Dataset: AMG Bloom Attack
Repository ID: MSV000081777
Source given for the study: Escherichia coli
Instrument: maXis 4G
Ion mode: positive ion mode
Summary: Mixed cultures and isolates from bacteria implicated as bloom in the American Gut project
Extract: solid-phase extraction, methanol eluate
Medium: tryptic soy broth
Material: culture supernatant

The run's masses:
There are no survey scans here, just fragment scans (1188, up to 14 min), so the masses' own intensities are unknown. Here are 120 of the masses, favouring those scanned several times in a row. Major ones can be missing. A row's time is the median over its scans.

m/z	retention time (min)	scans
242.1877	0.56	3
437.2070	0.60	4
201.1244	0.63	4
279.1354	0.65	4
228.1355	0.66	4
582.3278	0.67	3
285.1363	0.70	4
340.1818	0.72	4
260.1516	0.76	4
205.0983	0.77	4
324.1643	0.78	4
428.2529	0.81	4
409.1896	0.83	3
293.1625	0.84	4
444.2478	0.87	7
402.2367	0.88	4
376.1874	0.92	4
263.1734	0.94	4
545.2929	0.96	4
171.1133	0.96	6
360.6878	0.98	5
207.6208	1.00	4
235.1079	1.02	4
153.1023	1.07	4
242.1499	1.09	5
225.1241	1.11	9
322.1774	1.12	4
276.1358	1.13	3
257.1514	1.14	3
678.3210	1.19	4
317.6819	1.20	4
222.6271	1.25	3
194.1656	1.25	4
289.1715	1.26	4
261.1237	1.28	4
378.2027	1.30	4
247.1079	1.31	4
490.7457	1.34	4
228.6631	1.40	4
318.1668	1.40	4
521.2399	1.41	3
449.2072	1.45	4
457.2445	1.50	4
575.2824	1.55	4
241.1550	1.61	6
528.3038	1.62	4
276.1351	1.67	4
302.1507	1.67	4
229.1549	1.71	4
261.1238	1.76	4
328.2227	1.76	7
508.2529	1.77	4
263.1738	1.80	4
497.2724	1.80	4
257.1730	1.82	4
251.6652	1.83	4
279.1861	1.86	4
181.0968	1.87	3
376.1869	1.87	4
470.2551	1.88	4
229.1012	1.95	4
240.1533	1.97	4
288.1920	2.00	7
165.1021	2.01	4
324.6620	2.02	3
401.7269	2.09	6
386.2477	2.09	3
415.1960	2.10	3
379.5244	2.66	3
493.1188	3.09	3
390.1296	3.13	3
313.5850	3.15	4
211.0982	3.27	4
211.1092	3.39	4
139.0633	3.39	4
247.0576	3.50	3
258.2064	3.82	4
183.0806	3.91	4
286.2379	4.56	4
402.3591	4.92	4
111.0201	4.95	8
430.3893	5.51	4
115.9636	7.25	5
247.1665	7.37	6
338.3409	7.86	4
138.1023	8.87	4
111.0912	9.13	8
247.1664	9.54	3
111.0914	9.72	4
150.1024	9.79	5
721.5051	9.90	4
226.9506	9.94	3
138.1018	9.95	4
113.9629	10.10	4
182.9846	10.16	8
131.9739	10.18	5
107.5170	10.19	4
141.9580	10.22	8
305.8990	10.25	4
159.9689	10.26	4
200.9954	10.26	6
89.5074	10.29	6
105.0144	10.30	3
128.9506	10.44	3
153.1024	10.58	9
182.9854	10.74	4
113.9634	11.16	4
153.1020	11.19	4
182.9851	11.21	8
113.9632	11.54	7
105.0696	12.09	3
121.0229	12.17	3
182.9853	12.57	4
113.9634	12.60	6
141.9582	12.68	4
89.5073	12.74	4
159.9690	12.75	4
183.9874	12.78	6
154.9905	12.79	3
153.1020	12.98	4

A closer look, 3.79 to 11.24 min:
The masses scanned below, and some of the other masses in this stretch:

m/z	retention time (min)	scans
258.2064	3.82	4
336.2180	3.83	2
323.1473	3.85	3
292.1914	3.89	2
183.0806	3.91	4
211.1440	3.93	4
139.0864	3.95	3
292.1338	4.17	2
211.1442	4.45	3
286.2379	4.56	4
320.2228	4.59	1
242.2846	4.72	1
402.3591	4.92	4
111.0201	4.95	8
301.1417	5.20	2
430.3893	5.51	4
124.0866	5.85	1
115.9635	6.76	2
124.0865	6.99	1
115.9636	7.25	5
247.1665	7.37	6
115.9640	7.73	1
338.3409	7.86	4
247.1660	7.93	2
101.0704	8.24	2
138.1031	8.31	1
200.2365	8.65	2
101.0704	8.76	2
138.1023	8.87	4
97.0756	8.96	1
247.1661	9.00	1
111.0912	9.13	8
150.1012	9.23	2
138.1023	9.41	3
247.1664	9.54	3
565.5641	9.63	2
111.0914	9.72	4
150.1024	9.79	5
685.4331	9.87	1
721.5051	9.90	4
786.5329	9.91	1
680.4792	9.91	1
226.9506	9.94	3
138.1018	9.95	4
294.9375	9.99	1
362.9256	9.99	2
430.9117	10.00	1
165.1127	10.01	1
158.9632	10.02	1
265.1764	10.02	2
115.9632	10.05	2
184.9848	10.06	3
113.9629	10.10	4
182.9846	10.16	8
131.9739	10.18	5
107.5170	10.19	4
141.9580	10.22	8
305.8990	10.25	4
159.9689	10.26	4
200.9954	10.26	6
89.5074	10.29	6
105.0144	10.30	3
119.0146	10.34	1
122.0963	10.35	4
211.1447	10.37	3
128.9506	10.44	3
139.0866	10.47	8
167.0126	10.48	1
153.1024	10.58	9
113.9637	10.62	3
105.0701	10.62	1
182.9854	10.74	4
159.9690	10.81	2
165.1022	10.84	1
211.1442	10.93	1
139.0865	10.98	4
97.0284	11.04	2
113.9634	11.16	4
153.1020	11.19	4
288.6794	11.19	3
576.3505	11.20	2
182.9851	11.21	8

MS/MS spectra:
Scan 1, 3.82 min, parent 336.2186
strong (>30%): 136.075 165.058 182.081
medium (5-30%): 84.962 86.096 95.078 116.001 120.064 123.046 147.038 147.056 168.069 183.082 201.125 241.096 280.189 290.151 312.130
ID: [M+H]+ of C19H29NO4; probably C10:0 N-Acyl Tyrosine, CCCCCCCCCC(=O)NC(Cc1ccc(O)cc1)C(=O)O or a near isomer. Confidence 0.75. Class: Carboxylic acids and derivatives.
Peak formulas, by exact mass:
- m/z 86.096 C5H12N+
- m/z 120.064 C4H10NO3+
- m/z 136.075 C8H10NO+
- m/z 182.081 C9H12NO3+
- m/z 201.125 C14H17O+
- m/z 280.189 C16H26NO3+ loss of C3H4O
Ranked candidates for C19H29NO4 [M+H]+:
- C10:0 N-Acyl Tyrosine, CCCCCCCCCC(=O)NC(Cc1ccc(O)cc1)C(=O)O, p=43%
- other, p=57%

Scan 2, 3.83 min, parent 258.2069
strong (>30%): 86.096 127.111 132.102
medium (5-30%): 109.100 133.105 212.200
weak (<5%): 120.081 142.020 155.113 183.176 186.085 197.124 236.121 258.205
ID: Ion C14H28NO3+, likely [M+H]+ of C14H27NO3; structure open. Confidence 0.98. Class: Carboxylic acids and derivatives.
Peak formulas, by exact mass:
- m/z 86.096 C5H12N+
- m/z 109.100 C8H13+
- m/z 127.111 C8H15O+
- m/z 132.102 C6H14NO2+
- m/z 212.200 C13H26NO+ loss of CH2O2
- m/z 258.205 precursor
Ranked candidates for C14H27NO3 [M+H]+:
- Leu-C8:0, CCCCCCCC(=O)NC(CC(C)C)C(=O)O, p=14%
- 3-methyl-2-(octanoylamino)pentanoic acid, CCCCCCCC(=O)NC(C(=O)O)C(C)CC (in silico), p=6%
- other, p=80%

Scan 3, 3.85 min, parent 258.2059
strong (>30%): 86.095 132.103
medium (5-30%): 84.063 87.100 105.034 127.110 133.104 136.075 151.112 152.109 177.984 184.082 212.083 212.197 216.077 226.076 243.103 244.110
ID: Ion C14H28NO3+, likely [M+H]+ of C14H27NO3; structure open. Confidence 0.87. Class: Carboxylic acids and derivatives. A better scan would help confirm this.
Peak formulas, by exact mass:
- m/z 86.095 C5H12N+
- m/z 105.034 C7H5O+
- m/z 127.110 C8H15O+
- m/z 132.103 C6H14NO2+
- m/z 136.075 C8H10NO+

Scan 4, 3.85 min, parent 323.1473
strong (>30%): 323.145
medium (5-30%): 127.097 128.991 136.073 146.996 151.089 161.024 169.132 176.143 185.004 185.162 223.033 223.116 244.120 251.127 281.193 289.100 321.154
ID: Ion formula probably C15H24NaO6+. This ion alone may not settle the call.

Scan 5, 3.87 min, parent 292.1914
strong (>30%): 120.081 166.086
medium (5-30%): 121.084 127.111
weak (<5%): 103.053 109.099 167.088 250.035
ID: Neutral formula C17H25NO3 ([M+H]+); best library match Phe-C8:0, SMILES CCCCCCCC(=O)NC(Cc1ccccc1)C(=O)O.
Peak formulas, by exact mass:
- m/z 103.053 C8H7+
- m/z 109.099 C8H13+
- m/z 120.081 C8H10N+ phenylalanine immonium
- m/z 127.111 C8H15O+ (piece *C(=O)CCCCCCC)
- m/z 166.086 C9H12NO2+ (piece *NC(Cc1ccccc1)C(=O)O)

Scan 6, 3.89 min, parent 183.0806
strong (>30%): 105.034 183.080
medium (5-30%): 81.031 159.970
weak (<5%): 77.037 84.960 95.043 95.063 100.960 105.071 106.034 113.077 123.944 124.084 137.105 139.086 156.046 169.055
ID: [M+H]+ of C13H10O; best candidate, uncertain: Benzophenone, O=C(c1ccccc1)c1ccccc1. A better scan would help confirm this. Confidence 0.53.
Peak formulas, by exact mass:
- m/z 77.037 C6H5+
- m/z 105.034 C7H5O+ loss of C6H6
- m/z 183.080 precursor
Ranked candidates for C13H10O [M+H]+:
- Benzophenone, O=C(c1ccccc1)c1ccccc1, p=53%
- other, p=47%

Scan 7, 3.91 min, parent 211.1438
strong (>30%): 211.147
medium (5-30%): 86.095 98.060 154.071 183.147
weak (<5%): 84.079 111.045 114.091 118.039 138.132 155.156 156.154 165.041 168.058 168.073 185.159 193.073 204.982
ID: Mass differences fit CO to 183.147. Small ions: 86.095 C5H12N+. Possible markers: 86.095 (leucine or isoleucine immonium). Formula: undetermined. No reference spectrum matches.

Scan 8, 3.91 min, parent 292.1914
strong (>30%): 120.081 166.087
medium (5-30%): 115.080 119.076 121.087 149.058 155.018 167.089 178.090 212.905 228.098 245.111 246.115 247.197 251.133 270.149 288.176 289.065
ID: Tentatively Phe-C8:0, CCCCCCCC(=O)NC(Cc1ccccc1)C(=O)O or a related isomer (C17H25NO3, [M+H]+). A better scan would help confirm this. Confidence 0.54.
Peak formulas, by exact mass:
- m/z 120.081 C8H10N+
- m/z 149.058 C9H9O2+
- m/z 166.087 C9H12NO2+
Ranked candidates for C17H25NO3 [M+H]+:
- Phe-C8:0, CCCCCCCC(=O)NC(Cc1ccccc1)C(=O)O, p=27%
- other, p=73%

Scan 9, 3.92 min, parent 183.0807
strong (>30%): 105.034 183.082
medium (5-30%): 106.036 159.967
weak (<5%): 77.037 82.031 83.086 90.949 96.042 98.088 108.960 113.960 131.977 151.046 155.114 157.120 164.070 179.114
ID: Mass differences fit C6H6 to 105.034. Candidate ion formulas, none certain: C13H11O+, score 0.45. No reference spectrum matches.

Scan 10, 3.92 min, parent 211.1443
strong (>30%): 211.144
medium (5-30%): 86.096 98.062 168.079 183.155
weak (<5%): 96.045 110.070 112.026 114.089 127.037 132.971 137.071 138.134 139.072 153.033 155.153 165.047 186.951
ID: Ion C11H19N2O2+, likely [M+H]+ of C11H18N2O2; structure open.

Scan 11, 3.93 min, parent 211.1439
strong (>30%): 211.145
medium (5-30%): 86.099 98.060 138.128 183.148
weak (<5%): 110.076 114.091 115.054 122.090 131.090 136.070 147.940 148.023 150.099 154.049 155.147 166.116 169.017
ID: Composition C11H19N2O2+; not identified further.

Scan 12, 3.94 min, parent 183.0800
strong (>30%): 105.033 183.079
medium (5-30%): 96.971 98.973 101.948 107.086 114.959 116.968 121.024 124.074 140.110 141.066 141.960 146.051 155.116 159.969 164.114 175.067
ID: Composition C13H11O+; not identified further. A better scan would help confirm this.

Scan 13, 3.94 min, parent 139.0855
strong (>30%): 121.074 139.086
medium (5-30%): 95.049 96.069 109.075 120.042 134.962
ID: Ion formula probably C7H11N2O+. Confidence 0.82.
Peak formulas, by exact mass:
- m/z 95.049 C6H7O+ loss of CH4N2
- m/z 109.075 C6H9N2+ loss of CH2O
- m/z 121.074 C7H9N2+ loss of H2O
- m/z 139.086 precursor

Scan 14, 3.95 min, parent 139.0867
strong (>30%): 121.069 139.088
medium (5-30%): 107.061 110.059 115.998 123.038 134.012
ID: Ion formula probably C7H11N2O+. A better scan would help confirm this.

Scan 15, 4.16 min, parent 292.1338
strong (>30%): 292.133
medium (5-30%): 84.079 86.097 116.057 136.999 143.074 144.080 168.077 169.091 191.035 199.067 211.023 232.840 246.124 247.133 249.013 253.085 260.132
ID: Ion formula probably C19H18NO2+. A better scan would help confirm this.

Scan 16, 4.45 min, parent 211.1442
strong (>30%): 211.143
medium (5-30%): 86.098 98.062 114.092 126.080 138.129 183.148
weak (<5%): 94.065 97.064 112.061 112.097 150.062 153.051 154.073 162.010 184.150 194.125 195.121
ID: Tentatively Cyclo(proline-leucine), CC(C)CC1NC(=O)C2CCCN2C1=O or a related isomer (C11H18N2O2, [M+H]+). Confidence 0.57. Class: Carboxylic acids and derivatives.
Peak formulas, by exact mass:
- m/z 86.098 C5H12N+
- m/z 94.065 C6H8N+
- m/z 97.064 C6H9O+
- m/z 114.092 C6H12NO+ loss of C5H7NO
- m/z 138.129 C9H16N+ loss of C2H3NO2
- m/z 183.148 C10H19N2O+ loss of CO
- m/z 211.143 precursor

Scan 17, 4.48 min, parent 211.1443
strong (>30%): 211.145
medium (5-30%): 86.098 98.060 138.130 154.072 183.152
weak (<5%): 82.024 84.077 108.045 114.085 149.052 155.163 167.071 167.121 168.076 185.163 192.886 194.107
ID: Ion C11H19N2O2+, likely [M+H]+ of C11H18N2O2; structure open.

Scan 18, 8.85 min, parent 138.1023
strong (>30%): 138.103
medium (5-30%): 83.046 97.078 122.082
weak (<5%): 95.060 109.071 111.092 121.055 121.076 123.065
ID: Composition C7H12N3+; not identified further. Confidence 0.91.
Peak formulas, by exact mass:
- m/z 95.060 C5H7N2+ loss of C2H5N
- m/z 111.092 C6H11N2+ loss of HCN
- m/z 121.076 C7H9N2+ loss of NH3
- m/z 138.103 precursor

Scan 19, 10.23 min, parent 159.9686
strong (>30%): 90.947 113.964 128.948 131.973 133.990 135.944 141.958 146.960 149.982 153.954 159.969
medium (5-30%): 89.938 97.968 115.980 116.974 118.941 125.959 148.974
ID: Reads as inorganic or metal-containing ion. Confidence 0.80.

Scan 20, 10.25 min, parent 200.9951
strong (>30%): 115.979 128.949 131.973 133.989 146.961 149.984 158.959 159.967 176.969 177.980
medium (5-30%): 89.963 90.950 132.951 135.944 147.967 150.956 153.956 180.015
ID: Reads as inorganic or metal-containing ion. Confidence 0.80.

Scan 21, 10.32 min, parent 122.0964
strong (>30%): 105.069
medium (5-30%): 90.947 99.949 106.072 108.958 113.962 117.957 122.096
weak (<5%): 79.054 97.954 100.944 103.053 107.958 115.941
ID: Composition C8H12N+; not identified further. A better scan would help confirm this. Confidence 0.98.
Peak formulas, by exact mass:
- m/z 105.069 C8H9+ loss of NH3
- m/z 122.096 precursor

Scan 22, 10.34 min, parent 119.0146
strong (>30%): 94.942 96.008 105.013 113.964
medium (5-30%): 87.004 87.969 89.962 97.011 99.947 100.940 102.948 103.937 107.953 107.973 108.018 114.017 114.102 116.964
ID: Reads as inorganic or metal-containing ion. A better scan would help confirm this. Confidence 0.76.

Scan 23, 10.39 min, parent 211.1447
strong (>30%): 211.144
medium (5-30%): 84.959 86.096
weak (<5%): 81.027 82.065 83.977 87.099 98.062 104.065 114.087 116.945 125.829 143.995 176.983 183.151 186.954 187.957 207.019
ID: Ion formula probably C11H19N2O2+.

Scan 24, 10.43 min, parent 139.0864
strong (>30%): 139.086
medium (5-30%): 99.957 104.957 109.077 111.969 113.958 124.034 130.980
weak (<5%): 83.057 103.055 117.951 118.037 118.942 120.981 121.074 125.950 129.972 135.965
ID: Ion formula probably C7H11N2O+.

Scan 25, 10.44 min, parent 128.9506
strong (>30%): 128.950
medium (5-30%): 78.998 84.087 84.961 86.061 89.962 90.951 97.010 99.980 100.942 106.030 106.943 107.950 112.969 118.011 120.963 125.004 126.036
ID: Ion formula probably C2H3Cl2O2+. A better scan would help confirm this. Some main peaks are unassigned, so the spectrum may be mixed.

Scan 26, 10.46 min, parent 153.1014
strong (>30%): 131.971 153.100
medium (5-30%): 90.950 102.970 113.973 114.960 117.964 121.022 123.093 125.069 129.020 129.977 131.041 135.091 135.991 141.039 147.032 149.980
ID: Composition C8H13N2O+; not identified further. A better scan would help confirm this.

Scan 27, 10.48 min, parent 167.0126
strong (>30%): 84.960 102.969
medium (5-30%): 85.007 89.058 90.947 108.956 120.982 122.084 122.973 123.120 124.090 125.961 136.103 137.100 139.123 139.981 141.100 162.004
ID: Probably not a sample metabolite as such: calcium adduct ion, CaC5H7N2O2+. A better scan would help confirm this. Confidence 0.87.

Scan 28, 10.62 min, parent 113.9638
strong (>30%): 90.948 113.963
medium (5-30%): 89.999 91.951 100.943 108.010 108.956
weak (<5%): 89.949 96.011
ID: Probably not a sample metabolite as such: iron adduct ion, FeC2H4NO+. Confidence 0.96.

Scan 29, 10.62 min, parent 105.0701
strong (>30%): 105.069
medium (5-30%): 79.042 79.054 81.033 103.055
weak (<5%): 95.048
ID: Composition C8H9+; not identified further.

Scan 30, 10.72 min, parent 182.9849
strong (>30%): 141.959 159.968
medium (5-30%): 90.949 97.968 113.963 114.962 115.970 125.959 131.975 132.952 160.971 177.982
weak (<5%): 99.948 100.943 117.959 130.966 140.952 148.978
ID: Reads as inorganic or metal-containing ion. A better scan would help confirm this. Confidence 0.78.

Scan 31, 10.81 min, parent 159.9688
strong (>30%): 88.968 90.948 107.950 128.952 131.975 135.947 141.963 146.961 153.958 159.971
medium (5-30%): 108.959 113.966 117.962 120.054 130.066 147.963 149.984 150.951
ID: Reads as inorganic or metal-containing ion. A better scan would help confirm this. Confidence 0.78.

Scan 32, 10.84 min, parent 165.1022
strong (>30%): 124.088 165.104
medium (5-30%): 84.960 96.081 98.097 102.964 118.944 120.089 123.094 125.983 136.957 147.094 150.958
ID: Ion formula probably C9H13N2O+. A better scan would help confirm this.

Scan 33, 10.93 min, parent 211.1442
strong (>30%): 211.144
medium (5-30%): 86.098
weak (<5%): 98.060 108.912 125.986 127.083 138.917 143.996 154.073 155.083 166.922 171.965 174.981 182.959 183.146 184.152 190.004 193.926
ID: Ion formula probably C11H19N2O2+.

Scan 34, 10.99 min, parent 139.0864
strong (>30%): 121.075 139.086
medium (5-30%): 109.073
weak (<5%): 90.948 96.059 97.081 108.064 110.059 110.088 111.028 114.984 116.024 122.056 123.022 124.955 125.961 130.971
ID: Ion C7H11N2O+, likely [M+H]+ of C7H10N2O; structure open. Confidence 0.91.
Peak formulas, by exact mass:
- m/z 110.059 C6H8NO+ loss of CH3N
- m/z 121.075 C7H9N2+ loss of H2O
- m/z 139.086 precursor
Ranked candidates for C7H10N2O [M+H]+:
- 5,6-diaminobicyclo[2.2.1]hepta-2,4-dien-1-ol, NC1=C2C=CC(O)(C2)C1N, p=7%
- (5-cyclopropyl-1H-imidazol-2-yl)methanol, OCc1ncc(C2CC2)[nH]1, p=4%
- 3-(2-methyl-1H-imidazol-5-yl)prop-2-en-1-ol, Cc1ncc(C=CCO)[nH]1, p=4%
- other, p=85%

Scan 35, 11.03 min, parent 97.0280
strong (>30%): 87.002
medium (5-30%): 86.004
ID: Ion formula probably C5H5O2+. A better scan would help confirm this.

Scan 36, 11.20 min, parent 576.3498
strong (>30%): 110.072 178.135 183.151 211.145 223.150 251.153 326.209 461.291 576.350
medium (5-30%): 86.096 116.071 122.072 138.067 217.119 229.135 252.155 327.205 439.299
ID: Ion C28H46N7O6+, likely [M+H]+ of C28H45N7O6; structure open. Confidence 0.92. Class: Polypeptides.
Peak formulas, by exact mass:
- m/z 86.096 C5H12N+
- m/z 116.071 C5H10NO2+
- m/z 122.072 C6H8N3+
- m/z 138.067 C6H8N3O+
- m/z 223.150 C6H19N6O3+
- m/z 229.135 C14H17N2O+
- m/z 251.153 C17H19N2+
- m/z 439.299 C21H39N6O4+
- m/z 576.350 precursor
Ranked candidates for C28H45N7O6 [M+H]+:
- CC(C)CC(NC(=O)C1CCCN1C(=O)C(CC(C)C)NC(=O)C(N)Cc1cnc[nH]1)C(=O)N1CCCC1C(=O)O, p=13%
- CCC(C)C(NC(=O)C1CCCN1C(=O)C(NC(=O)C(N)Cc1cnc[nH]1)C(C)CC)C(=O)N1CCCC1C(=O)O (in silico), p=4%
- CCC(C)C(NC(=O)C(N)Cc1cnc[nH]1)C(=O)N1CCCC1C(=O)NC(CC(C)C)C(=O)N1CCCC1C(=O)O (in silico), p=3%
- other, p=80%

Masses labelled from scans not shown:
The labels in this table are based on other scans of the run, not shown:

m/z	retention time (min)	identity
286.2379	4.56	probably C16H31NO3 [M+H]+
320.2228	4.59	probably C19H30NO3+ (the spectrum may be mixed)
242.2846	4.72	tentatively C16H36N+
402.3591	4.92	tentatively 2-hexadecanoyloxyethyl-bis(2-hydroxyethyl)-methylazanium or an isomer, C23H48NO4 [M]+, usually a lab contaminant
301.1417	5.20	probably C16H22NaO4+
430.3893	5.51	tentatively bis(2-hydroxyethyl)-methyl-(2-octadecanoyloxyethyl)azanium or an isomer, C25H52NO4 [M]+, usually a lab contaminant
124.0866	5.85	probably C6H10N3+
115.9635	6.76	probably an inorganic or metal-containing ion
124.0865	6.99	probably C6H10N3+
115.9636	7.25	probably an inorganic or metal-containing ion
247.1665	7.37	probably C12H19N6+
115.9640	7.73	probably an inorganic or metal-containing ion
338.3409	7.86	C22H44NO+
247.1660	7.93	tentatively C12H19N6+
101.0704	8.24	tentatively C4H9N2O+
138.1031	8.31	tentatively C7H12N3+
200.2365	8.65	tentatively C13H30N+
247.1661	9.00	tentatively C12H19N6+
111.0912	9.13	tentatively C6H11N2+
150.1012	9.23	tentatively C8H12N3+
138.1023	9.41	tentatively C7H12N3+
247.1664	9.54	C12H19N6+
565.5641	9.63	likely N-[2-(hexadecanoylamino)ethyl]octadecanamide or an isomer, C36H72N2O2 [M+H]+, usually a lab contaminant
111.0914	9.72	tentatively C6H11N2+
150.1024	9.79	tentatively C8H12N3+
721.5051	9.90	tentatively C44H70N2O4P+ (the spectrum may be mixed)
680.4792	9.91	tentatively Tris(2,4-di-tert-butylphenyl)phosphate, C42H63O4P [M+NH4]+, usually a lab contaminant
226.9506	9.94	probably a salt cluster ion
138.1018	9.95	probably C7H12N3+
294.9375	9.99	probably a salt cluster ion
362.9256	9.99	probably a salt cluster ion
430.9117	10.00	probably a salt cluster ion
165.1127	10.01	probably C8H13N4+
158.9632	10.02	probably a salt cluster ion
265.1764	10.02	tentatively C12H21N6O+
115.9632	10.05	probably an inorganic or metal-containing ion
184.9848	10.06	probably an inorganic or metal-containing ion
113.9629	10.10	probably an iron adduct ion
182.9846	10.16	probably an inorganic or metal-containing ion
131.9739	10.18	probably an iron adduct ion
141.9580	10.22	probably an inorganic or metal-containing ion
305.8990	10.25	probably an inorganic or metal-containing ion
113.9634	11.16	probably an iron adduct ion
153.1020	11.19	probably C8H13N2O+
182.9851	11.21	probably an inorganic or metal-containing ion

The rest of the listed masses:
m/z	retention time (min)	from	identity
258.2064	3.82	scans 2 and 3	probably C14H27NO3 [M+H]+
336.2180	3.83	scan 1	likely C10:0 N-Acyl Tyrosine or an isomer, C19H29NO4 [M+H]+
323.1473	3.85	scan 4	tentatively C15H24NaO6+
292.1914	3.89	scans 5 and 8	putatively Phe-C8:0, C17H25NO3 [M+H]+
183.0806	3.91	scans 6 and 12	tentatively Benzophenone, C13H10O [M+H]+, usually a lab contaminant
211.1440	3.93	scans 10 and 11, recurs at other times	probably C11H18N2O2 [M+H]+ (perhaps background, or a peak's tail)
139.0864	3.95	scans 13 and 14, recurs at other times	tentatively C7H11N2O+ (perhaps background, or a peak's tail)
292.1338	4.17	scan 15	tentatively C19H18NO2+
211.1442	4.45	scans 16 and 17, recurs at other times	tentatively Cyclo(proline-leucine) or an isomer, C11H18N2O2 [M+H]+ (perhaps background, or a peak's tail)
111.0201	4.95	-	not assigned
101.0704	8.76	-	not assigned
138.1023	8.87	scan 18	C7H12N3+
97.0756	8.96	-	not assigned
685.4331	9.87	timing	probably [M+Na]+ of the molecule that gives 680.4792 (tentatively Tris(2,4-di-tert-butylphenyl)phosphate), usually a lab contaminant
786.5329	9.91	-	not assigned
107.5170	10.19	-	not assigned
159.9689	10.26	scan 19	probably an inorganic or metal-containing ion
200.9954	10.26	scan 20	probably an inorganic or metal-containing ion
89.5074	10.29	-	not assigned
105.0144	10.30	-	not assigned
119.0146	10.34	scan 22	probably an inorganic or metal-containing ion
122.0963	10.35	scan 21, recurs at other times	probably C8H12N+ (perhaps background, or a peak's tail)
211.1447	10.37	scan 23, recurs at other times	tentatively C11H19N2O2+ (perhaps background, or a peak's tail)
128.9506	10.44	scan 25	tentatively C2H3Cl2O2+ (the spectrum may be mixed)
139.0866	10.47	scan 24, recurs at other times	tentatively C7H11N2O+ (perhaps background, or a peak's tail)
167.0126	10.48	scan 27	probably a calcium adduct ion
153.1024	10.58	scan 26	probably C8H13N2O+
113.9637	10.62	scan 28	probably an iron adduct ion
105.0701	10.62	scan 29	probably C8H9+
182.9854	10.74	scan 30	probably an inorganic or metal-containing ion
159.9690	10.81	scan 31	probably an inorganic or metal-containing ion
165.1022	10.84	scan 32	tentatively C9H13N2O+
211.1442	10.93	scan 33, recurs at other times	tentatively C11H19N2O2+ (perhaps background, or a peak's tail)
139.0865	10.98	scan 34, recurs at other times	probably C7H10N2O [M+H]+ (perhaps background, or a peak's tail)
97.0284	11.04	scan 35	tentatively C5H5O2+
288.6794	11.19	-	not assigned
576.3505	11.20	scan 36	probably C28H45N7O6 [M+H]+

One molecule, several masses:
- At 9.91 min, 2 masses probably come from one molecule, tentatively Tris(2,4-di-tert-butylphenyl)phosphate (C42H63O4P), usually a lab contaminant: 680.4792 [M+NH4]+ and 685.4331 [M+Na]+.